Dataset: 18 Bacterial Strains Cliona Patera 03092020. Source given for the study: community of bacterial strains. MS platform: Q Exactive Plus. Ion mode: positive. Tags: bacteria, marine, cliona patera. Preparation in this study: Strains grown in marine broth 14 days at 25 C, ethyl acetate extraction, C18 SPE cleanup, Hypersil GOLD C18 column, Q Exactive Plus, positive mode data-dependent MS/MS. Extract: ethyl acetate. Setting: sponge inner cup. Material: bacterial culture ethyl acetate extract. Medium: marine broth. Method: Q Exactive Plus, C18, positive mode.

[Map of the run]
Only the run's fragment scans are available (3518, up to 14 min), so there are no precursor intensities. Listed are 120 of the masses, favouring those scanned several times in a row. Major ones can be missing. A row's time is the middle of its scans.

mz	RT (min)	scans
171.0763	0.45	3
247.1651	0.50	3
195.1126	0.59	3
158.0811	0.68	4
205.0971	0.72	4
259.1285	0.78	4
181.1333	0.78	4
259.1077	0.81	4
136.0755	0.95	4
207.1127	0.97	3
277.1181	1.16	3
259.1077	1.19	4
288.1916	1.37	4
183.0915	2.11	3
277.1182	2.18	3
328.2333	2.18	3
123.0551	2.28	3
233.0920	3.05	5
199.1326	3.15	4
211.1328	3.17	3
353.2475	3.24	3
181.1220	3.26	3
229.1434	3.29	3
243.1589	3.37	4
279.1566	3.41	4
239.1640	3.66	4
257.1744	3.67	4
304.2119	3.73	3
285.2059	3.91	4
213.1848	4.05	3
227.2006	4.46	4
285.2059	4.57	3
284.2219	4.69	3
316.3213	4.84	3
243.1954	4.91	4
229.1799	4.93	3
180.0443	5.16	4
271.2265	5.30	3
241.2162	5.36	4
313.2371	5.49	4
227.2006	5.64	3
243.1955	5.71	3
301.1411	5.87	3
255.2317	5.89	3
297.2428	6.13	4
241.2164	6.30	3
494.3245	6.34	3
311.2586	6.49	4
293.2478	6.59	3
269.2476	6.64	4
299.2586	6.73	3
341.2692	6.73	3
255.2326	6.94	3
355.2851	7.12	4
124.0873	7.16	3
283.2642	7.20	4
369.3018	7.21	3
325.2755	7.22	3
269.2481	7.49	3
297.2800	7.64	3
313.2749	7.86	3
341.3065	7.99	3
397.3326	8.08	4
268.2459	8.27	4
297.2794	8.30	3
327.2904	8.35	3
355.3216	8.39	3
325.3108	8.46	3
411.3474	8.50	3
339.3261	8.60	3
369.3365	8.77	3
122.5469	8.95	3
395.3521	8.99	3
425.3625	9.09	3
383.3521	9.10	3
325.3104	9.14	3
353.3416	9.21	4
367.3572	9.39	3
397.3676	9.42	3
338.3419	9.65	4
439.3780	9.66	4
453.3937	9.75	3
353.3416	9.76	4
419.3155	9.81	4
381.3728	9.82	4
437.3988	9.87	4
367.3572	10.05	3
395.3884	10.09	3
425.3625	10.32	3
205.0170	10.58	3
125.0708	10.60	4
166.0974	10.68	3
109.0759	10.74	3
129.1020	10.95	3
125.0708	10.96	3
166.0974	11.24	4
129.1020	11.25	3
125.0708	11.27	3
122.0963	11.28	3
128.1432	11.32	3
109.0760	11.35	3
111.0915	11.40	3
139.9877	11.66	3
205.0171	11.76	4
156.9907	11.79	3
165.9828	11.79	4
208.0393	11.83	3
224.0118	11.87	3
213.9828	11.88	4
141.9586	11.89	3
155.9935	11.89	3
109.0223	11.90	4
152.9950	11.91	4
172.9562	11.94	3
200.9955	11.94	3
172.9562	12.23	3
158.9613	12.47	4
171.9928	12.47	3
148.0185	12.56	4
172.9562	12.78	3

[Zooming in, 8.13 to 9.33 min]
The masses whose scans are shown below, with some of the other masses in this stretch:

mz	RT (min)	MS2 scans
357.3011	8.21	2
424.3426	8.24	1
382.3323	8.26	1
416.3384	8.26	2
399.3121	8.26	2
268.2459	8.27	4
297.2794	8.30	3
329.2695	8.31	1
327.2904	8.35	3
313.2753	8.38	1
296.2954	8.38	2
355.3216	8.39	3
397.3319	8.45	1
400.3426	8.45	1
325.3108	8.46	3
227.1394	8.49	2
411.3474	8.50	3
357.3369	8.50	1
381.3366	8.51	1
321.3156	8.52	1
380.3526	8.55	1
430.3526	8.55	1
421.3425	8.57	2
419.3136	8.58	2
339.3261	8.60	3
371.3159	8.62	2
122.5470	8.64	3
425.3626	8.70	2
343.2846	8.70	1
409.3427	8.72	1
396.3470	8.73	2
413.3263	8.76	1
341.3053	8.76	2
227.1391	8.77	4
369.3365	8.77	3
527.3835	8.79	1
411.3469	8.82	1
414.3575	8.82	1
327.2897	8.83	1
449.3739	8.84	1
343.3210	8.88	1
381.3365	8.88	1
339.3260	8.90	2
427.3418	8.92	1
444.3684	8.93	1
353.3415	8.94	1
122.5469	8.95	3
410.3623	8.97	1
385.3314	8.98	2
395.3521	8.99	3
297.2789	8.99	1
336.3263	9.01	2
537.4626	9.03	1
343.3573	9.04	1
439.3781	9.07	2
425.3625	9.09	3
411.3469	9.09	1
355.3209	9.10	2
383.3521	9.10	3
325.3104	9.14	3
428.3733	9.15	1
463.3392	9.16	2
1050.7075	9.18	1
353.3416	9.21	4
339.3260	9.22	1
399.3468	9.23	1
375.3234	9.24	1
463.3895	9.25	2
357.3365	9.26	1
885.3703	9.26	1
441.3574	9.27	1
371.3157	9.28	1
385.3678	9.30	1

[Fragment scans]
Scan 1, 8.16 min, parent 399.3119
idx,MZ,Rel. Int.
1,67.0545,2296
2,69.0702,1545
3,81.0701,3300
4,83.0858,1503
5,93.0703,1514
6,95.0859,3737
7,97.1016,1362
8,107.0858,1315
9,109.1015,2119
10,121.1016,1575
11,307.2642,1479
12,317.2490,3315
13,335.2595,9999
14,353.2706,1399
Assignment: Likely formula C23H42O5 ([M+H]+, ion C23H43O5+).
Ranked candidates for C23H42O5 [M+H]+: CCCCCCCCCCCCCCCC1(OC)C=CC(CC(=O)OC)OO1: 0.43; not listed: 0.57
Assigned peaks: 67.0545: C5H7+; 69.0702: C5H9+; 81.0701: C6H9+; 83.0858: C6H11+; 93.0703: C7H9+; 95.0859: C7H11+; 97.1016: C7H13+; 107.0858: C8H11+; 109.1015: C8H13+; 121.1016: C9H13+; 307.2642: C20H35O2+ loss of C3H8O3; 317.2490: C21H33O2+; 335.2595: C21H35O3+

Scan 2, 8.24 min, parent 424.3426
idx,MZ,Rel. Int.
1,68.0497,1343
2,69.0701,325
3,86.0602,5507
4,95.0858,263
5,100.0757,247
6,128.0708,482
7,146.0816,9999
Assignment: Ion formula C25H46NO4+; adduct and structure open.
Assigned peaks: 68.0497: C4H6N+; 86.0602: C4H8NO+; 128.0708: C6H10NO2+; 146.0816: C6H12NO3+

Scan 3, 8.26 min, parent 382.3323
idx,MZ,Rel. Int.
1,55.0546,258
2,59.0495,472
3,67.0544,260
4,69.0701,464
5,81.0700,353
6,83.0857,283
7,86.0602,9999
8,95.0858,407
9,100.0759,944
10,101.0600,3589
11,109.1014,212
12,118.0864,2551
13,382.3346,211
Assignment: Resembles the [M+H]+ spectrum of a known compound (CCCCCCCCCCCCCCCC(=O)NCCCCC(=O)O, m/z 356.3159); the precursor differs by +C2H2. So [M+H]+ of C23H43NO3. Reads as C2H2 more (two carbons and a double bond).
Assigned peaks: 55.0546: C4H7+; 59.0495: C3H7O+; 67.0544: C5H7+; 69.0701: C5H9+; 81.0700: C6H9+; 83.0857: C6H11+; 86.0602: C4H8NO+; 95.0858: C7H11+; 100.0759: C5H10NO+; 101.0600: C5H9O2+; 109.1014: C8H13+; 118.0864: C5H12NO2+; 382.3346: precursor

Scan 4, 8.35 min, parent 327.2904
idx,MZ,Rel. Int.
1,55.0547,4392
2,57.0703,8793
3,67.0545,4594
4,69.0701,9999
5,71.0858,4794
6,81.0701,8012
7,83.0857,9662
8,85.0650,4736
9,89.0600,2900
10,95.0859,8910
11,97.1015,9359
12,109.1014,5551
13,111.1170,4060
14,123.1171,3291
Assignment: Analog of Methyl 12-hydroxyoctadecanoate (CCCCCCC(O)CCCCCCCCCCC(=O)OC); mass difference +12.0000, +C. That gives C20H38O3 ([M+H]+). The link is tentative.
Assigned peaks: 55.0547: C4H7+; 57.0703: C4H9+; 67.0545: C5H7+; 69.0701: C5H9+; 71.0858: C5H11+; 81.0701: C6H9+; 83.0857: C6H11+; 85.0650: C5H9O+; 95.0859: C7H11+; 97.1015: C7H13+; 109.1014: C8H13+; 111.1170: C8H15+; 123.1171: C9H15+

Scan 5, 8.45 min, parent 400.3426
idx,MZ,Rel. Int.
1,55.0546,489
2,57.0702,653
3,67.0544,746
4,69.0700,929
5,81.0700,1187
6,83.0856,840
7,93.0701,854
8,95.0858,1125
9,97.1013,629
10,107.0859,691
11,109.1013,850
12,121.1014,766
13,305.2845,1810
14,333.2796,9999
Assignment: Ion formula C23H46NO4+; adduct and structure open.
Assigned peaks: 55.0546: C4H7+; 57.0702: C4H9+; 67.0544: C5H7+; 69.0700: C5H9+; 81.0700: C6H9+; 83.0856: C6H11+; 93.0701: C7H9+; 95.0858: C7H11+; 97.1013: C7H13+; 107.0859: C8H11+; 109.1013: C8H13+; 121.1014: C9H13+; 305.2845: C21H37O+; 333.2796: C22H37O2+

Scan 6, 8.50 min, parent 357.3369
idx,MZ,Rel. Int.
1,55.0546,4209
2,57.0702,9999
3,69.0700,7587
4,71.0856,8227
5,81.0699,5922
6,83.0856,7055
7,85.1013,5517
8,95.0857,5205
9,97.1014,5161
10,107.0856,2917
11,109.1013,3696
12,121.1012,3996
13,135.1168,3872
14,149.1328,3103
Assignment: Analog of FA 22:1; mass difference +18.0106, +H2O. Ion formula C22H45O3+. Likely change: water added: a hydrated form, or a less dehydrated ion of the same compound.
Assigned peaks: 55.0546: C4H7+; 57.0702: C4H9+; 69.0700: C5H9+; 71.0856: C5H11+; 81.0699: C6H9+; 83.0856: C6H11+; 85.1013: C6H13+; 95.0857: C7H11+; 97.1014: C7H13+; 107.0856: C8H11+; 109.1013: C8H13+; 121.1012: C9H13+; 135.1168: C10H15+; 149.1328: C11H17+

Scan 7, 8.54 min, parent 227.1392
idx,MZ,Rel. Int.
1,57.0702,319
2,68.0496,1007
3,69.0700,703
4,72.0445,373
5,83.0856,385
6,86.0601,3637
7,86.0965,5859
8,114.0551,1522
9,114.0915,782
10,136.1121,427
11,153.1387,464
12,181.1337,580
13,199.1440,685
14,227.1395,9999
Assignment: Tentative: cyclo(L-Leu-L-4-Hyp) (C11H18N2O3, [M+H]+), CC(C)CC1NC(=O)C2CC(O)CN2C1=O, or a close isomer.
Assigned peaks: 68.0496: C4H6N+; 86.0601: C4H8NO+; 86.0965: C5H12N+; 114.0551: C5H8NO2+; 114.0915: C6H12NO+; 136.1121: C9H14N+ loss of C2H5NO3; 153.1387: C9H17N2+ loss of C2H2O3; 181.1337: C10H17N2O+ loss of CH2O2; 199.1440: C10H19N2O2+ loss of CO; 227.1395: precursor

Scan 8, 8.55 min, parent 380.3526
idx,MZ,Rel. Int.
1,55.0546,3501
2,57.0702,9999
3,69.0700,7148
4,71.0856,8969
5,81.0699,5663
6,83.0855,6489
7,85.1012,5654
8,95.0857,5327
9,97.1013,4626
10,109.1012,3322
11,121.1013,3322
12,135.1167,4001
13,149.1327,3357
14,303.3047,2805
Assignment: Level 3: related to FA 22:1 amide, with +C2H2O (+42.0106 Da). That gives C24H45NO2 ([M+H]+). Most simply an acetyl group added, position undetermined. The link is tentative.
Assigned peaks: 55.0546: C4H7+; 57.0702: C4H9+; 69.0700: C5H9+; 71.0856: C5H11+; 81.0699: C6H9+; 83.0855: C6H11+; 85.1012: C6H13+; 95.0857: C7H11+; 97.1013: C7H13+; 109.1012: C8H13+; 121.1013: C9H13+; 135.1167: C10H15+; 149.1327: C11H17+; 303.3047: C22H39+ loss of C2H7NO2

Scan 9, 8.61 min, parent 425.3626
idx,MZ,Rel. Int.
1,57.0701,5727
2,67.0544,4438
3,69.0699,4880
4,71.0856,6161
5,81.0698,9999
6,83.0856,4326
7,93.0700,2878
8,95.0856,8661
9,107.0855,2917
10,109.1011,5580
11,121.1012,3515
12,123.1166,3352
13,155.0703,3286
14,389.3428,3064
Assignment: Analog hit: MG 24:1 | [M+H]+ | delta -16.0313 | -CH4. Formula C26H48O4, [M+H]+. The formula is firmer than the structure.
Assigned peaks: 57.0701: C4H9+; 67.0544: C5H7+; 69.0699: C5H9+; 71.0856: C5H11+; 81.0698: C6H9+; 83.0856: C6H11+; 93.0700: C7H9+; 95.0856: C7H11+; 107.0855: C8H11+; 109.1011: C8H13+; 121.1012: C9H13+; 123.1166: C9H15+

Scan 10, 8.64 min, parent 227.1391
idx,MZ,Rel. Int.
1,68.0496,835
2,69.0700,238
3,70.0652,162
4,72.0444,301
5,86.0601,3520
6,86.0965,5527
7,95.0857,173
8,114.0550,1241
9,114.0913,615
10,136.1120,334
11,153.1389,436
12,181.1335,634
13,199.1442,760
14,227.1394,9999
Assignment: Level 2: cyclo(L-Leu-L-4-Hyp) | C11H18N2O3 | [M+H]+ | CC(C)CC1NC(=O)C2CC(O)CN2C1=O Isomers are not excluded.
Assigned peaks: 68.0496: C4H6N+; 86.0601: C4H8NO+; 86.0965: C5H12N+; 114.0550: C5H8NO2+; 114.0913: C6H12NO+; 136.1120: C9H14N+ loss of C2H5NO3; 153.1389: C9H17N2+ loss of C2H2O3; 181.1335: C10H17N2O+ loss of CH2O2; 199.1442: C10H19N2O2+ loss of CO; 227.1394: precursor

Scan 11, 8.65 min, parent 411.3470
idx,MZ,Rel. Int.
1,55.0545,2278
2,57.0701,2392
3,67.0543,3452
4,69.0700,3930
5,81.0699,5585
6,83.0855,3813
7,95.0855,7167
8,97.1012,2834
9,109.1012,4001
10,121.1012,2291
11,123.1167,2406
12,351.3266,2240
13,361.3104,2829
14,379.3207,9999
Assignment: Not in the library, but it fragments like MG 24:1 offset by -30.0470 = -C2H6. Formula C25H46O4, [M+H]+. The link is tentative.
Assigned peaks: 55.0545: C4H7+; 57.0701: C4H9+; 67.0543: C5H7+; 69.0700: C5H9+; 81.0699: C6H9+; 83.0855: C6H11+; 95.0855: C7H11+; 97.1012: C7H13+; 109.1012: C8H13+; 121.1012: C9H13+; 123.1167: C9H15+

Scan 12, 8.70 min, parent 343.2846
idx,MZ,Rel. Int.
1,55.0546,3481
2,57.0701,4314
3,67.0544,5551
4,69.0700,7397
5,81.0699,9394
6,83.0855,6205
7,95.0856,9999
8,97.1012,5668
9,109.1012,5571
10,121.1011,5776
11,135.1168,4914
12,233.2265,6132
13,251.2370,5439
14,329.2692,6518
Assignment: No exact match. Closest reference: MG 18:1 ([M+H]+ 357.2999), shifted by -14.0157 (-CH2). Likely C20H38O4, observed as [M+H]+. Most simply one CH2 fewer (demethylated form or lower homolog), position undetermined. The formula is firmer than the structure.
Assigned peaks: 55.0546: C4H7+; 57.0701: C4H9+; 67.0544: C5H7+; 69.0700: C5H9+; 81.0699: C6H9+; 83.0855: C6H11+; 95.0856: C7H11+; 97.1012: C7H13+; 109.1012: C8H13+; 121.1011: C9H13+; 135.1168: C10H15+; 233.2265: C17H29+; 251.2370: C17H31O+ loss of C3H8O3

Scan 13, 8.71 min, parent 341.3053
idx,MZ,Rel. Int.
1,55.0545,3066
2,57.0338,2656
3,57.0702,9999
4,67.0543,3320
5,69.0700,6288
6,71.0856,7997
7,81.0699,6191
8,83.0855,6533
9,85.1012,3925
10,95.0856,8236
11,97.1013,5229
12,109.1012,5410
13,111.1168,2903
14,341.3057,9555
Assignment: Ion formula C21H41O3+; adduct and structure open.
Assigned peaks: 55.0545: C4H7+; 57.0338: C3H5O+; 57.0702: C4H9+; 67.0543: C5H7+; 69.0700: C5H9+; 71.0856: C5H11+; 81.0699: C6H9+; 83.0855: C6H11+; 85.1012: C6H13+; 95.0856: C7H11+; 97.1013: C7H13+; 109.1012: C8H13+; 111.1168: C8H15+; 341.3057: precursor

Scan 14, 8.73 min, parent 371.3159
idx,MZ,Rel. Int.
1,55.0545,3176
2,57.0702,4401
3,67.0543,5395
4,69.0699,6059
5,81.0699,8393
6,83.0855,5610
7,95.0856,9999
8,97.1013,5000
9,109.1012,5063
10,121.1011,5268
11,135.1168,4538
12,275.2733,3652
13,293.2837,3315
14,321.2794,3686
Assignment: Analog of Methyl 12-hydroxyoctadecanoate (CCCCCCC(O)CCCCCCCCCCC(=O)OC); mass difference +56.0262, +C3H4O. That gives C22H42O4 ([M+H]+).
Assigned peaks: 55.0545: C4H7+; 57.0702: C4H9+; 67.0543: C5H7+; 69.0699: C5H9+; 81.0699: C6H9+; 83.0855: C6H11+; 95.0856: C7H11+; 97.1013: C7H13+; 109.1012: C8H13+; 121.1011: C9H13+; 135.1168: C10H15+; 321.2794: C21H37O2+

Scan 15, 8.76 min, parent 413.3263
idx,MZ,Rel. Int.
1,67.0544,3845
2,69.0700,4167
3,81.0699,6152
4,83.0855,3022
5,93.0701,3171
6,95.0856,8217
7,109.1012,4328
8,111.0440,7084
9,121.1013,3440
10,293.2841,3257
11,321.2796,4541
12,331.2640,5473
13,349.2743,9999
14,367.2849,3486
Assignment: Likely formula C24H44O5 ([M+H]+, ion C24H45O5+).
Ranked candidates for C24H44O5 [M+H]+: CCCCCCCCCCCCCCCCC1(OC)C=CC(CC(=O)OC)OO1: 0.28; not listed: 0.72
Assigned peaks: 67.0544: C5H7+; 69.0700: C5H9+; 81.0699: C6H9+; 83.0855: C6H11+; 93.0701: C7H9+; 95.0856: C7H11+; 109.1012: C8H13+; 111.0440: C6H7O2+; 121.1013: C9H13+; 293.2841: C20H37O+; 321.2796: C21H37O2+ loss of C3H8O3; 331.2640: C22H35O2+; 349.2743: C22H37O3+; 367.2849: C22H39O4+ loss of C2H6O

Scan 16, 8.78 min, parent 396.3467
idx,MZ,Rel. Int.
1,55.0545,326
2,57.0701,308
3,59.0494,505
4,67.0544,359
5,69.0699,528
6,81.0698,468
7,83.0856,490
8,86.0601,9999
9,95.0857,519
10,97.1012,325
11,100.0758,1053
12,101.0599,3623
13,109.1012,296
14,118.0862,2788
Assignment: Likely the lipid FA 18:1 amide of aminocaproic acid (C24H45NO3, [M+H]+).
Assigned peaks: 59.0494: C3H7O+; 69.0699: C5H9+; 81.0698: C6H9+; 83.0856: C6H11+; 86.0601: C4H8NO+; 95.0857: C7H11+; 100.0758: C5H10NO+; 101.0599: C5H9O2+; 118.0862: C5H12NO2+

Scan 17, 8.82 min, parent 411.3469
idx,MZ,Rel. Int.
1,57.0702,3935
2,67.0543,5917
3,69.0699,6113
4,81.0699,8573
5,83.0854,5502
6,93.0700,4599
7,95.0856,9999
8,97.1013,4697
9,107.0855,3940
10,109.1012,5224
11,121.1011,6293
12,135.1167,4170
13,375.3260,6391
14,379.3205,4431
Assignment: Level 3: related to the [M+H]+ ion of Neodihydroprotolichesterinic acid, CC1C(=O)OC(CCCCCCCCCC(C)(C)C)C1C(=O)O, with +C6H12 (+84.0939 Da). Formula C25H46O4, [M+H]+. The formula is firmer than the structure.
Assigned peaks: 57.0702: C4H9+; 67.0543: C5H7+; 69.0699: C5H9+; 81.0699: C6H9+; 83.0854: C6H11+; 93.0700: C7H9+; 95.0856: C7H11+; 97.1013: C7H13+; 107.0855: C8H11+; 109.1012: C8H13+; 121.1011: C9H13+; 135.1167: C10H15+; 375.3260: C25H43O2+ loss of 2 H2O

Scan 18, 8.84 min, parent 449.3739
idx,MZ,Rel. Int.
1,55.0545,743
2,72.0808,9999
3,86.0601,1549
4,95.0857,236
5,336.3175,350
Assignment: Ion formula probably C27H49N2O3+.
Assigned peaks: 55.0545: C4H7+; 72.0808: C4H10N+; 86.0601: C4H8NO+

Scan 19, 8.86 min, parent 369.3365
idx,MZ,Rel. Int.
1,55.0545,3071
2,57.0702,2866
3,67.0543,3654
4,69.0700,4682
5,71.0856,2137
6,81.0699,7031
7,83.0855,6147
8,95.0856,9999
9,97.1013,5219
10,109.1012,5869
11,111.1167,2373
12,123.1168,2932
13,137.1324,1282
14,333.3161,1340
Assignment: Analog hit: FA 22:1 | [M+H]+ | delta +30.0106 | +CH2O. That gives C23H44O3 ([M+H]+).
Assigned peaks: 55.0545: C4H7+; 57.0702: C4H9+; 67.0543: C5H7+; 69.0700: C5H9+; 71.0856: C5H11+; 81.0699: C6H9+; 83.0855: C6H11+; 95.0856: C7H11+; 97.1013: C7H13+; 109.1012: C8H13+; 111.1167: C8H15+; 123.1168: C9H15+; 137.1324: C10H17+; 333.3161: C23H41O+ loss of 2 H2O

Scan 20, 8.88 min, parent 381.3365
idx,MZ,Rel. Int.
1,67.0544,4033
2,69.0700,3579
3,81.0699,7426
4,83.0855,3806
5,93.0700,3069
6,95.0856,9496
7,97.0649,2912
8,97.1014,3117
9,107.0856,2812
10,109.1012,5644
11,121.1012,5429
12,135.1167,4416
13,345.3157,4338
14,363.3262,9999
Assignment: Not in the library, but it fragments like FA 18:2;O offset by +84.0939 = +C6H12. That gives C24H44O3 ([M+H]+). Reads as C6H12 more (longer chain). The formula is firmer than the structure.
Assigned peaks: 67.0544: C5H7+; 69.0700: C5H9+; 81.0699: C6H9+; 83.0855: C6H11+; 93.0700: C7H9+; 95.0856: C7H11+; 97.0649: C6H9O+; 97.1014: C7H13+; 107.0856: C8H11+; 109.1012: C8H13+; 121.1012: C9H13+; 135.1167: C10H15+; 345.3157: C24H41O+ loss of 2 H2O; 363.3262: C24H43O2+ loss of H2O

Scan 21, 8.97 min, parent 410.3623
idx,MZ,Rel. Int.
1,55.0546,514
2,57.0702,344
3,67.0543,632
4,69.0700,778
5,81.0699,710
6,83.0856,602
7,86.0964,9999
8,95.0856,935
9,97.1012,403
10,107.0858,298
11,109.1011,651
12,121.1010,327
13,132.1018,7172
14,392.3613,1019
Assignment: A weak lead: FA 19:1 amide of leucine, C25H47NO3, [M+H]+.
Assigned peaks: 55.0546: C4H7+; 67.0543: C5H7+; 69.0700: C5H9+; 81.0699: C6H9+; 83.0856: C6H11+; 86.0964: C5H12N+; 95.0856: C7H11+; 97.1012: C7H13+; 109.1011: C8H13+; 132.1018: C6H14NO2+

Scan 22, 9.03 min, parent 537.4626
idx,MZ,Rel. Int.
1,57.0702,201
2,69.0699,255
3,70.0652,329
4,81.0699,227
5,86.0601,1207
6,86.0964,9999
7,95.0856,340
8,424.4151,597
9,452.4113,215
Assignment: Ion formula C32H61N2O4+; adduct and structure open.
Assigned peaks: 86.0601: C4H8NO+; 86.0964: C5H12N+; 424.4151: C27H54NO2+

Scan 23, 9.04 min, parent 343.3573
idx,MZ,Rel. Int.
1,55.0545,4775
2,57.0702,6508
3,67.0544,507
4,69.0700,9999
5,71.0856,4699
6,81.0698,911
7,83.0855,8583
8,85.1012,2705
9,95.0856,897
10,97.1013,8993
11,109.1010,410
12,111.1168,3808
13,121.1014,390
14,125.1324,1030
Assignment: Likely formula C22H46O2 ([M+H]+, ion C22H47O2+). Class: Fatty Acyls.
Ranked candidates for C22H46O2 [M+H]+: 1,22-Docosanediol, OCCCCCCCCCCCCCCCCCCCCCCO: 0.06; docosane-1,13-diol, CCCCCCCCCC(O)CCCCCCCCCCCCO: 0.05; CC(O)CCCCCCCCCCCCCCCCCCCCO (in silico): 0.03; CCCCCCCCCCC(O)CCCCCCCCCCCO (in silico): 0.03; not listed: 0.83
Assigned peaks: 55.0545: C4H7+; 57.0702: C4H9+; 67.0544: C5H7+; 69.0700: C5H9+; 71.0856: C5H11+; 81.0698: C6H9+; 83.0855: C6H11+; 85.1012: C6H13+; 95.0856: C7H11+; 97.1013: C7H13+; 109.1010: C8H13+; 111.1168: C8H15+; 125.1324: C9H17+

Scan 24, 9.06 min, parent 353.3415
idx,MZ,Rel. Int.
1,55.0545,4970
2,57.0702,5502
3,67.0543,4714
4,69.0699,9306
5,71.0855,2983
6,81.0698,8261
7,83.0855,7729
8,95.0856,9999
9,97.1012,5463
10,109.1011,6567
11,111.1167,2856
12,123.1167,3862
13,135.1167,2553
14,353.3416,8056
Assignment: Likely the lipid FA 23:1 (C23H44O2, [M+H]+).
Assigned peaks: 55.0545: C4H7+; 57.0702: C4H9+; 67.0543: C5H7+; 69.0699: C5H9+; 71.0855: C5H11+; 81.0698: C6H9+; 83.0855: C6H11+; 95.0856: C7H11+; 97.1012: C7H13+; 109.1011: C8H13+; 111.1167: C8H15+; 123.1167: C9H15+; 135.1167: C10H15+; 353.3416: precursor

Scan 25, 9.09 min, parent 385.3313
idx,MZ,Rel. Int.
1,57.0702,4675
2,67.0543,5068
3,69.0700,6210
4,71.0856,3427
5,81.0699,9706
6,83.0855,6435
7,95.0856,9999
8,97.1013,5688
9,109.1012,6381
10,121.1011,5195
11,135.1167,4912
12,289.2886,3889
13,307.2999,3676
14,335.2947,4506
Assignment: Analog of Methyl 12-hydroxyoctadecanoate (CCCCCCC(O)CCCCCCCCCCC(=O)OC); mass difference +70.0419, +C4H6O. Likely C23H44O4, observed as [M+H]+. Treat the relationship as a lead only.
Assigned peaks: 57.0702: C4H9+; 67.0543: C5H7+; 69.0700: C5H9+; 71.0856: C5H11+; 81.0699: C6H9+; 83.0855: C6H11+; 95.0856: C7H11+; 97.1013: C7H13+; 109.1012: C8H13+; 121.1011: C9H13+; 135.1167: C10H15+; 335.2947: C22H39O2+

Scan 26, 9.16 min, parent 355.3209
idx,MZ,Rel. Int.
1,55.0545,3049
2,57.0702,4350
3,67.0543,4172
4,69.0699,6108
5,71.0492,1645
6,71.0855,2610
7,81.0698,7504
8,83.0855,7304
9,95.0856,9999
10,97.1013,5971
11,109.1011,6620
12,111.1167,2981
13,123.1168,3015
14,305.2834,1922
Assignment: Ion formula C22H43O3+; adduct and structure open.
Assigned peaks: 55.0545: C4H7+; 57.0702: C4H9+; 67.0543: C5H7+; 69.0699: C5H9+; 71.0492: C4H7O+; 71.0855: C5H11+; 81.0698: C6H9+; 83.0855: C6H11+; 95.0856: C7H11+; 97.1013: C7H13+; 109.1011: C8H13+; 111.1167: C8H15+; 123.1168: C9H15+; 305.2834: C21H37O+

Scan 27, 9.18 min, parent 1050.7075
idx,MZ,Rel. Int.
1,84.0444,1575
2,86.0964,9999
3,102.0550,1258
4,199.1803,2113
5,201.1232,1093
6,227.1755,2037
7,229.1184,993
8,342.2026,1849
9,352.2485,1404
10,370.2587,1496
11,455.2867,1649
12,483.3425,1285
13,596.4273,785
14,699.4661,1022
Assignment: Likely formula C54H95N7O13 ([M+H]+, ion C54H96N7O13+). Class: Peptidomimetics.
Ranked candidates for C54H95N7O13 [M+H]+: CC(C)CCCCCCCCCC1CC(=O)NC(CCC(=O)O)C(=O)NC(CC(C)C)C(=O)NC(CC(C)C)C(=O)NC(CC(C)C)C(=O)NC(CC(=O)O)C(=O)NC(CC(C)C)C(=O)NC(CC(C)C)C(=O)O1 (in silico): 0.19; [Ile4,7]Surfactin, CCCCCCCCCCCCC1CC(=O)NC(CCC(=O)O)C(=O)NC(CC(C)C)C(=O)NC(CC(C)C)C(=O)NC(C(C)CC)C(=O)NC(CC(=O)O)C(=O)NC(CC(C)C)C(=O)NC(C(C)CC)C(=O)O1: 0.03; not listed: 0.78
Assigned peaks: 84.0444: C4H6NO+; 86.0964: C5H12N+; 102.0550: C4H8NO2+; 199.1803: C11H23N2O+; 201.1232: C9H17N2O3+; 227.1755: C12H23N2O2+; 229.1184: C10H17N2O4+

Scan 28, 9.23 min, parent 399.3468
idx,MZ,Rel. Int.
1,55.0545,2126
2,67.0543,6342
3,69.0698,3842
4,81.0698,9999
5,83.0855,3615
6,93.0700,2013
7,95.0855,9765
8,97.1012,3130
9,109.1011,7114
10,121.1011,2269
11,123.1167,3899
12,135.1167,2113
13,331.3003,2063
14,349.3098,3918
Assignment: Likely formula C24H46O4 ([M+H]+, ion C24H47O4+).
Ranked candidates for C24H46O4 [M+H]+: Dilauroyl peroxide, CCCCCCCCCCCC(=O)OOC(=O)CCCCCCCCCCC: 0.07; CCCCCCCCCCCCCCCCC(C)(O)CC1(C)OC(=O)CC1O: 0.04; not listed: 0.89
Assigned peaks: 55.0545: C4H7+; 67.0543: C5H7+; 69.0698: C5H9+; 81.0698: C6H9+; 83.0855: C6H11+; 93.0700: C7H9+; 95.0855: C7H11+; 97.1012: C7H13+; 109.1011: C8H13+; 121.1011: C9H13+; 123.1167: C9H15+; 135.1167: C10H15+; 331.3003: C23H39O+; 349.3098: C23H41O2+

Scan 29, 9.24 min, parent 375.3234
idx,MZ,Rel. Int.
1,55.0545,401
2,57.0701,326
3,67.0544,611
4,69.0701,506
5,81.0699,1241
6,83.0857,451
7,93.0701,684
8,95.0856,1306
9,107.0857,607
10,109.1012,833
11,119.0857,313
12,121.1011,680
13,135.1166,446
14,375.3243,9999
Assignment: Comes out with scan 24, and the two masses fit one molecule, C23H44O2, as [M+H]+ there and [M+Na]+ here. Without that clue: Ion formula C25H43O2+; adduct and structure open.
Assigned peaks: 55.0545: C4H7+; 57.0701: C4H9+; 67.0544: C5H7+; 69.0701: C5H9+; 81.0699: C6H9+; 83.0857: C6H11+; 93.0701: C7H9+; 95.0856: C7H11+; 107.0857: C8H11+; 109.1012: C8H13+; 119.0857: C9H11+; 121.1011: C9H13+; 135.1166: C10H15+; 375.3243: precursor

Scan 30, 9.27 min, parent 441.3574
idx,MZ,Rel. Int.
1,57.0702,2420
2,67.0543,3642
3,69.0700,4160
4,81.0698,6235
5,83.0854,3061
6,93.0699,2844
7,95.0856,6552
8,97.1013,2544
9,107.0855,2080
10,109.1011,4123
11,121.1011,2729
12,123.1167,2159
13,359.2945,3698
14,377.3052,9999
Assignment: Likely formula C26H48O5 ([M+H]+, ion C26H49O5+).
Assigned peaks: 57.0702: C4H9+; 67.0543: C5H7+; 69.0700: C5H9+; 81.0698: C6H9+; 83.0854: C6H11+; 93.0699: C7H9+; 95.0856: C7H11+; 97.1013: C7H13+; 107.0855: C8H11+; 109.1011: C8H13+; 121.1011: C9H13+; 123.1167: C9H15+; 359.2945: C24H39O2+; 377.3052: C24H41O3+

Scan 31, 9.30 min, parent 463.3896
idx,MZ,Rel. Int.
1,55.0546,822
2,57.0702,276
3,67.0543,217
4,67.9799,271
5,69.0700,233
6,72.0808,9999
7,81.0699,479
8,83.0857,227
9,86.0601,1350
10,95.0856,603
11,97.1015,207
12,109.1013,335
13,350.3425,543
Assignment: Ion formula C28H51N2O3+; adduct and structure open. Class: Carboxylic acids and derivatives.
Assigned peaks: 55.0546: C4H7+; 72.0808: C4H10N+; 81.0699: C6H9+; 86.0601: C4H8NO+; 95.0856: C7H11+; 350.3425: C23H44NO+

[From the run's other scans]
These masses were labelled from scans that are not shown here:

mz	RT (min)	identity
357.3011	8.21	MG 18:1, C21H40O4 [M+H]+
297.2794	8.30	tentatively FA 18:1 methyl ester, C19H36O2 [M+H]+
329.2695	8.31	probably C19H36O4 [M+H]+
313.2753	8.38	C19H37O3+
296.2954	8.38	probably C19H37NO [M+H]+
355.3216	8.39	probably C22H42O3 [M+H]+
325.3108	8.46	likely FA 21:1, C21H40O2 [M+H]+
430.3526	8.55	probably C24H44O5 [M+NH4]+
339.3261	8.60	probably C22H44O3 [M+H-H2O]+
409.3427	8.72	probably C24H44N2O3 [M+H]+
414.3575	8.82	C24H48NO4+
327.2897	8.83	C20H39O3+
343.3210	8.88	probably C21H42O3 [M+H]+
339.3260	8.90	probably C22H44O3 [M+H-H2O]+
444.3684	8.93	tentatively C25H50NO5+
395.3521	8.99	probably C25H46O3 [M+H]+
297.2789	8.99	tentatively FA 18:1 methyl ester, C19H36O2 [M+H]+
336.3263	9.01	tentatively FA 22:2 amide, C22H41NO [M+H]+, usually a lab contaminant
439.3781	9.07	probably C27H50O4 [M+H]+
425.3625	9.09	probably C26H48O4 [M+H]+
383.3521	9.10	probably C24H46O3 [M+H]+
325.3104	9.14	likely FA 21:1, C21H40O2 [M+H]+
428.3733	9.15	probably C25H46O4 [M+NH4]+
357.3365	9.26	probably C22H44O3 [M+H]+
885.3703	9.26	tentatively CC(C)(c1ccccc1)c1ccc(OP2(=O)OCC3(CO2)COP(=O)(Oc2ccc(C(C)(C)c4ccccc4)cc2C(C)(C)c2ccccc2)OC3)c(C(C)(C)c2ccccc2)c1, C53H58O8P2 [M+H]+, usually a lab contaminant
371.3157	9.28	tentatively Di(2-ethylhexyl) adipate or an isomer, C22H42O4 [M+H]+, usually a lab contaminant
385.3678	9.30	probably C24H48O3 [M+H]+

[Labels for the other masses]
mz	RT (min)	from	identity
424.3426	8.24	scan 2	C25H46NO4+
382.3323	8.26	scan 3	probably C23H43NO3 [M+H]+
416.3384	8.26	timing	probably [M+NH4]+ of the molecule that gives 399.3121 (C23H42O5)
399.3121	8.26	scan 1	probably C23H42O5 [M+H]+
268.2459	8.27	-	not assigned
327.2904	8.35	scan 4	probably C20H38O3 [M+H]+
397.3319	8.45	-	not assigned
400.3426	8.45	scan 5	C23H46NO4+
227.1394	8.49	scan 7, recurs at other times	tentatively cyclo(L-Leu-L-4-Hyp) or an isomer, C11H18N2O3 [M+H]+ (perhaps background, or a peak's tail)
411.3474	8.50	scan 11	probably C25H46O4 [M+H]+
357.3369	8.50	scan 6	C22H45O3+
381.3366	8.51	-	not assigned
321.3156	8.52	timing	probably [M+H-2H2O]+ of the molecule that gives 339.3261 (C22H44O3)
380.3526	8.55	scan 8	probably C24H45NO2 [M+H]+
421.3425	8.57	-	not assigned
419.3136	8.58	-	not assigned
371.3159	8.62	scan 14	probably C22H42O4 [M+H]+
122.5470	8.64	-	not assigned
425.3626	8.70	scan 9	probably C26H48O4 [M+H]+
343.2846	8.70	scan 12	probably C20H38O4 [M+H]+
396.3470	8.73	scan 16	likely FA 18:1 amide of aminocaproic acid, C24H45NO3 [M+H]+, usually a lab contaminant
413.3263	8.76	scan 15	probably C24H44O5 [M+H]+
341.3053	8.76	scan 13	C21H41O3+
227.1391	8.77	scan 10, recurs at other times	putatively cyclo(L-Leu-L-4-Hyp) or an isomer, C11H18N2O3 [M+H]+ (perhaps background, or a peak's tail)
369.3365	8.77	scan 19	probably C23H44O3 [M+H]+
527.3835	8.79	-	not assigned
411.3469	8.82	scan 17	probably C25H46O4 [M+H]+
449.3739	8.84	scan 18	tentatively C27H49N2O3+
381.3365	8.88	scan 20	probably C24H44O3 [M+H]+
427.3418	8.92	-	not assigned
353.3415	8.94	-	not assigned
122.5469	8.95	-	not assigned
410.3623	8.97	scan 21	tentatively FA 19:1 amide of leucine, C25H47NO3 [M+H]+
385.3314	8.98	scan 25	probably C23H44O4 [M+H]+
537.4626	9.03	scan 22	C32H61N2O4+
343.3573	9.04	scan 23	probably C22H46O2 [M+H]+
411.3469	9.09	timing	probably [M+H]+ of the molecule that gives 428.3733 (C25H46O4)
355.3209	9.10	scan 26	C22H43O3+
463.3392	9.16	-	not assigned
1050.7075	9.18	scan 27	probably C54H95N7O13 [M+H]+
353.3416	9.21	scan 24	likely FA 23:1, C23H44O2 [M+H]+
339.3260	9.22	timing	probably [M+H-H2O]+ of the molecule that gives 357.3365 (C22H44O3)
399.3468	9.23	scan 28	probably C24H46O4 [M+H]+
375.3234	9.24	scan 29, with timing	C25H43O2+, though it may just be [M+Na]+ of the molecule that gives 353.3416 (likely FA 23:1)
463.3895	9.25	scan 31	C28H51N2O3+
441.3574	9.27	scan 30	probably C26H48O5 [M+H]+

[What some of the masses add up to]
- At 8.26 min, 2 masses probably come from one molecule, C23H42O5: 399.3121 [M+H]+ and 416.3384 [M+NH4]+.
- At 8.60 min, 2 masses probably come from one molecule, C22H44O3: 339.3261 [M+H-H2O]+ and 321.3156 [M+H-2H2O]+.
- At 9.15 min, 2 masses probably come from one molecule, C25H46O4: 428.3733 [M+NH4]+ and 411.3469 [M+H]+.
- At 9.26 min, 2 masses probably come from one molecule, C22H44O3: 357.3365 [M+H]+ and 339.3260 [M+H-H2O]+.